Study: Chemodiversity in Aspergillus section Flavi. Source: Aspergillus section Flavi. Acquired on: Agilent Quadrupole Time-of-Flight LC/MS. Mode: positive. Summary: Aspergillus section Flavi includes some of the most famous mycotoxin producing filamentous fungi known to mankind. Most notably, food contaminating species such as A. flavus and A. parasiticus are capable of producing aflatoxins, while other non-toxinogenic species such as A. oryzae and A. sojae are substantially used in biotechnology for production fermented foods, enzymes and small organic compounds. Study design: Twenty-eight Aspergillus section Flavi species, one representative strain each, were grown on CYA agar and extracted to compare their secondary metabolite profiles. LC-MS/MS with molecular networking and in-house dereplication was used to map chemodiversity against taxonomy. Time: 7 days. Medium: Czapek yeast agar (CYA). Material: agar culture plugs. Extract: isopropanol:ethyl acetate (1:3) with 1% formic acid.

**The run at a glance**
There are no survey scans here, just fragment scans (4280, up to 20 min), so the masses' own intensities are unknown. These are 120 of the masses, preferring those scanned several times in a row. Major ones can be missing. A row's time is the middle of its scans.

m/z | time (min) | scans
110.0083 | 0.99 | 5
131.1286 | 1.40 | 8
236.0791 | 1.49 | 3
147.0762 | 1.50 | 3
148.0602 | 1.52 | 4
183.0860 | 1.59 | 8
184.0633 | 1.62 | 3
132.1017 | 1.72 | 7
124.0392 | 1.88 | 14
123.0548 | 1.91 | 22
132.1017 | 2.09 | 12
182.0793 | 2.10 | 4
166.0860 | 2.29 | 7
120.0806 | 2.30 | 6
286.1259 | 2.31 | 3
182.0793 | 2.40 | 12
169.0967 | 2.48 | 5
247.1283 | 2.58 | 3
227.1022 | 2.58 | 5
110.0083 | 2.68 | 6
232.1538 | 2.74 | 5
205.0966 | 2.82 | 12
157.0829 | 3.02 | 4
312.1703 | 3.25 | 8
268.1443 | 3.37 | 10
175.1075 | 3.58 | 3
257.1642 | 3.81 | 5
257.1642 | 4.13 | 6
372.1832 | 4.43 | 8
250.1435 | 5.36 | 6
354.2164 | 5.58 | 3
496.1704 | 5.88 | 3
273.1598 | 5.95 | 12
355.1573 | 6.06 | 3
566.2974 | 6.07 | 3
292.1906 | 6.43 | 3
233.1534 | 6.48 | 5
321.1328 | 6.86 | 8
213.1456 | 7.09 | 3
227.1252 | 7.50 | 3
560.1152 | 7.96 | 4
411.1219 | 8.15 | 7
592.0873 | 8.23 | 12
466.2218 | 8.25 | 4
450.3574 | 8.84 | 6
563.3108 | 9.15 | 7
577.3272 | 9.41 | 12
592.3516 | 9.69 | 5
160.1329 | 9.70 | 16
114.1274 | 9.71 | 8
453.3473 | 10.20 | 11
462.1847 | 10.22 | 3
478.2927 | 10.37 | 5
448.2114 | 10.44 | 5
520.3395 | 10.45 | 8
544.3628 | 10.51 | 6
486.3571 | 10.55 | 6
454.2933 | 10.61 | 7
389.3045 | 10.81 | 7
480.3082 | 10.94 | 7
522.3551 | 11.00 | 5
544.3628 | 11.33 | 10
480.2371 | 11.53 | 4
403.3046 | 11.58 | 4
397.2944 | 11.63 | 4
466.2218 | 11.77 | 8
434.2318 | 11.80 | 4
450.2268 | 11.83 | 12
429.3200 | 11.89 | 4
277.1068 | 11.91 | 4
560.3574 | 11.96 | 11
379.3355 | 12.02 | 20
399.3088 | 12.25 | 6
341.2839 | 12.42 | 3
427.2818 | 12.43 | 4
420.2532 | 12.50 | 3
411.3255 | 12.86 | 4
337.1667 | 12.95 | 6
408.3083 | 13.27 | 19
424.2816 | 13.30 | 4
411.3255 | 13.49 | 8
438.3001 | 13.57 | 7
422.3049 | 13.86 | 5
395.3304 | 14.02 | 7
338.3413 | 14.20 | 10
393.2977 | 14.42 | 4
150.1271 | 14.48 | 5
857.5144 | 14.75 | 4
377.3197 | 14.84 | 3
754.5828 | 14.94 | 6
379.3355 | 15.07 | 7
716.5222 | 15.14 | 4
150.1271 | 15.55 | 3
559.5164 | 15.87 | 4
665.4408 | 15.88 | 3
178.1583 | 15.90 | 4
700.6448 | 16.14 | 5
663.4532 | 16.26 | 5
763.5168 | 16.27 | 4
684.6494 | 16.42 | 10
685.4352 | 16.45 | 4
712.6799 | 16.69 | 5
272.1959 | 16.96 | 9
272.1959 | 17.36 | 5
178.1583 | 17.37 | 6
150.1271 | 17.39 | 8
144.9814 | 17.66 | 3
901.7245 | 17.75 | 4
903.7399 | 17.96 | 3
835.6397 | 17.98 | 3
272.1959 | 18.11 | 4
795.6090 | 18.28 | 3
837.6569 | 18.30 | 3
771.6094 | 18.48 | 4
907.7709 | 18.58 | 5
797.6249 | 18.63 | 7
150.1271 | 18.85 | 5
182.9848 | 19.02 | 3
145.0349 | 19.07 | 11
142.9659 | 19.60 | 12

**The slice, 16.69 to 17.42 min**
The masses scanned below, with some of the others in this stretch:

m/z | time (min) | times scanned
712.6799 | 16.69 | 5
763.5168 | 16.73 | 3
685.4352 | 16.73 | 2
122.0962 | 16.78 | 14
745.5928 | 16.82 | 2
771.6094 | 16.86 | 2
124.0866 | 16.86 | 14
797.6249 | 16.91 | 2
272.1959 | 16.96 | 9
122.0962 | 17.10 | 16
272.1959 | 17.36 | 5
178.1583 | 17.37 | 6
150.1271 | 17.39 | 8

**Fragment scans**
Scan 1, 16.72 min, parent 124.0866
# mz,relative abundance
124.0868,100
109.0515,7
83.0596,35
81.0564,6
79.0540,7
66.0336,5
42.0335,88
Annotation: Ion formula C6H10N3+; adduct and structure open. (p = 1.00).
Annotated peaks: 124.0868 C6H10N3+ (precursor); 83.0596 C4H7N2+ (loss of C2H3N); 66.0336 C4H4N+ (loss of C2H6N2); 42.0335 C2H4N+ (loss of C4H6N2)

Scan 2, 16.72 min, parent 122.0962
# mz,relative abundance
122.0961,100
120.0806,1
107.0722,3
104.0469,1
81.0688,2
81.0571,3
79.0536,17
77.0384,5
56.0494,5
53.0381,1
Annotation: Ion formula C8H12N+; adduct and structure open. (p = 1.00). Likely class: Pyridines and derivatives.
Annotated peaks: 122.0961 C8H12N+ (precursor); 107.0722 C7H9N+•; 81.0688 C6H9+ (loss of C2H3N); 79.0536 C6H7+ (loss of C2H5N); 77.0384 C6H5+ (loss of C2H7N); 56.0494 C3H6N+ (loss of C5H6); 53.0381 C4H5+ (loss of C4H7N)

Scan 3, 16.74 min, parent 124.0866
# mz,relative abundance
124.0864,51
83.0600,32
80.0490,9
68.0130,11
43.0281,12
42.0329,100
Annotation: Ion formula C6H10N3+; adduct and structure open. (p = 0.98).
Annotated peaks: 124.0864 C6H10N3+ (precursor); 83.0600 C4H7N2+ (loss of C2H3N); 80.0490 C5H6N+ (loss of CH4N2); 42.0329 C2H4N+ (loss of C4H6N2)

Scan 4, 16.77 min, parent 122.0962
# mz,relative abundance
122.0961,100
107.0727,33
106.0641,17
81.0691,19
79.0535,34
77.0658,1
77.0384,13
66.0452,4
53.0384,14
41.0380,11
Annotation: Ion formula C8H12N+; adduct and structure open. (p = 1.00). Likely class: Pyridines and derivatives.
Annotated peaks: 122.0961 C8H12N+ (precursor); 107.0727 C7H9N+•; 106.0641 C7H8N+ (loss of CH4); 81.0691 C6H9+ (loss of C2H3N); 79.0535 C6H7+ (loss of C2H5N); 77.0384 C6H5+ (loss of C2H7N); 53.0384 C4H5+ (loss of C4H7N); 41.0380 C3H5+ (loss of C5H7N)

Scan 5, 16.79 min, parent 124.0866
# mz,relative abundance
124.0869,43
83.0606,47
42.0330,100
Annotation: Ion formula C6H10N3+; adduct and structure open. (p = 1.00).
Annotated peaks: 124.0869 C6H10N3+ (precursor); 83.0606 C4H7N2+ (loss of C2H3N); 42.0330 C2H4N+ (loss of C4H6N2)

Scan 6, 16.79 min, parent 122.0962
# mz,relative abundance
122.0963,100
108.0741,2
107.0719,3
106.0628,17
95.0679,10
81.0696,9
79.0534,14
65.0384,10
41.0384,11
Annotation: Ion formula C8H12N+; adduct and structure open. (p = 1.00).
Annotated peaks: 122.0963 C8H12N+ (precursor); 107.0719 C7H9N+•; 81.0696 C6H9+ (loss of C2H3N); 79.0534 C6H7+ (loss of C2H5N); 65.0384 C5H5+ (loss of C3H7N); 41.0384 C3H5+ (loss of C5H7N)

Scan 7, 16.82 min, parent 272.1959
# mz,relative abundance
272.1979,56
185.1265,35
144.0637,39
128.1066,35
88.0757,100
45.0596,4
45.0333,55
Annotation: Best ion formula, uncertain: C13H26N3O3+. This scan alone may not settle the call. (p = 0.69).
Annotated peaks: 272.1979 C13H26N3O3+ (precursor); 128.1066 C7H14NO+ (loss of C6H12N2O2); 88.0757 C4H10NO+ (loss of C9H16N2O2); 45.0333 C2H5O+

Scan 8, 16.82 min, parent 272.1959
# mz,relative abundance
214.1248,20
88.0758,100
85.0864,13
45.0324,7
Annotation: Best ion formula, uncertain: C13H26N3O3+. This scan alone may not settle the call. (p = 0.69).
Annotated peaks: 88.0758 C4H10NO+ (loss of C9H16N2O2)

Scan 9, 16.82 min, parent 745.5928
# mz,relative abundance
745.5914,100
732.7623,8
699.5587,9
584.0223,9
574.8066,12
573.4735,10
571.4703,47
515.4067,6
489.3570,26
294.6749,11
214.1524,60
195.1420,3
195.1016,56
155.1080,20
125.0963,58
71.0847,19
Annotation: Fragments with one fitting formula: 125.0963 C8H13O+, 71.0847 C5H11+.

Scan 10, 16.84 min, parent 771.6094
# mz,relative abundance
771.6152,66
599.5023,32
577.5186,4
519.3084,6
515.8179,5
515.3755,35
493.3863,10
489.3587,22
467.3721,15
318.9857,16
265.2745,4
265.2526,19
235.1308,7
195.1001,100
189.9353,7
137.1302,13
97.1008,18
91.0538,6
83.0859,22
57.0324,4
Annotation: Fragments with one fitting formula: 97.1008 C7H13+, 91.0538 C7H7+, 83.0859 C6H11+.

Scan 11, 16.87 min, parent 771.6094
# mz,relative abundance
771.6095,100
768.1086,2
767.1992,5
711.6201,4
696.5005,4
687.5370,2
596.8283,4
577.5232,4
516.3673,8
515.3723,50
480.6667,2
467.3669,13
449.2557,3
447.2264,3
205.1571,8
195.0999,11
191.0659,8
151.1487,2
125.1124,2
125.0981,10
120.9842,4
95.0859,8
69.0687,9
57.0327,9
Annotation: Fragments with one fitting formula: 95.0859 C7H11+, 57.0327 C3H5O+.

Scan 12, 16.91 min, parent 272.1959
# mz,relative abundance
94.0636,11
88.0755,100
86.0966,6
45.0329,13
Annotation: Best ion formula, uncertain: C13H26N3O3+. This scan alone may not settle the call. (p = 0.61).
Annotated peaks: 88.0755 C4H10NO+ (loss of C9H16N2O2); 86.0966 C5H12N+ (loss of C8H14N2O3); 45.0329 C2H5O+

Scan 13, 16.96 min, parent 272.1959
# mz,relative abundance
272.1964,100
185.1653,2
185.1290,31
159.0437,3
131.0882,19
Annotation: Best ion formula, uncertain: C13H26N3O3+. This scan alone may not settle the call. (p = 0.71).
Annotated peaks: 272.1964 C13H26N3O3+ (precursor); 185.1653 C10H21N2O+ (loss of C3H5NO2); 185.1290 C9H17N2O2+ (loss of C4H9NO)

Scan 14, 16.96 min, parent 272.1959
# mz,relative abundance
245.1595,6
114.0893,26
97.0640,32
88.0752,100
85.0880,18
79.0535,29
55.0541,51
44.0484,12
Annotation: Best ion formula, uncertain: C13H26N3O3+. This scan alone may not settle the call. (p = 0.67).
Annotated peaks: 97.0640 C6H9O+ (loss of C7H17N3O2); 88.0752 C4H10NO+ (loss of C9H16N2O2); 79.0535 C6H7+ (loss of C7H19N3O3); 55.0541 C4H7+; 44.0484 C2H6N+

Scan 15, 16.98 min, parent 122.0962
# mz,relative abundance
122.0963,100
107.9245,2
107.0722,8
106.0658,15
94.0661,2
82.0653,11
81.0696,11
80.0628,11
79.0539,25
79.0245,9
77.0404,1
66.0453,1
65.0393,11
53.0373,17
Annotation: Ion formula C8H12N+; adduct and structure open. (p = 0.98). Likely class: Pyridines and derivatives. This scan alone may not settle the call.
Annotated peaks: 122.0963 C8H12N+ (precursor); 107.0722 C7H9N+•; 106.0658 C7H8N+ (loss of CH4); 82.0653 C5H8N+ (loss of C3H4); 81.0696 C6H9+ (loss of C2H3N); 79.0539 C6H7+ (loss of C2H5N); 65.0393 C5H5+ (loss of C3H7N)

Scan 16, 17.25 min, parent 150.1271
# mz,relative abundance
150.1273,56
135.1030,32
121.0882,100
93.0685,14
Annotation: Ion formula C10H16N+; adduct and structure open. (p = 1.00).
Annotated peaks: 150.1273 C10H16N+ (precursor); 121.0882 C8H11N+•

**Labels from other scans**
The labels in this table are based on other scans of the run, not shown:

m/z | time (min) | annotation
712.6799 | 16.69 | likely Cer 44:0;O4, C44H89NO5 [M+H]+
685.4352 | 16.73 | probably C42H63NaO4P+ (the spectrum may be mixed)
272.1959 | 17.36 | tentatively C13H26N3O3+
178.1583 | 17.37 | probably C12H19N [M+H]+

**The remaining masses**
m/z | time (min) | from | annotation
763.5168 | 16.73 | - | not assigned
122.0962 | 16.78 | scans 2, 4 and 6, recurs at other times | C8H12N+ (perhaps background, or a peak's tail)
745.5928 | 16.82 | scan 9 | not assigned
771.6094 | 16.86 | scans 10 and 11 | not assigned
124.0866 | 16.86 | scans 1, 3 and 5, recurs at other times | C6H10N3+ (perhaps background, or a peak's tail)
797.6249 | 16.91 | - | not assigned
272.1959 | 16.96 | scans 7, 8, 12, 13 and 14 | tentatively C13H26N3O3+
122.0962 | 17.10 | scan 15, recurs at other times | probably C8H12N+ (perhaps background, or a peak's tail)
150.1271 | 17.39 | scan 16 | C10H16N+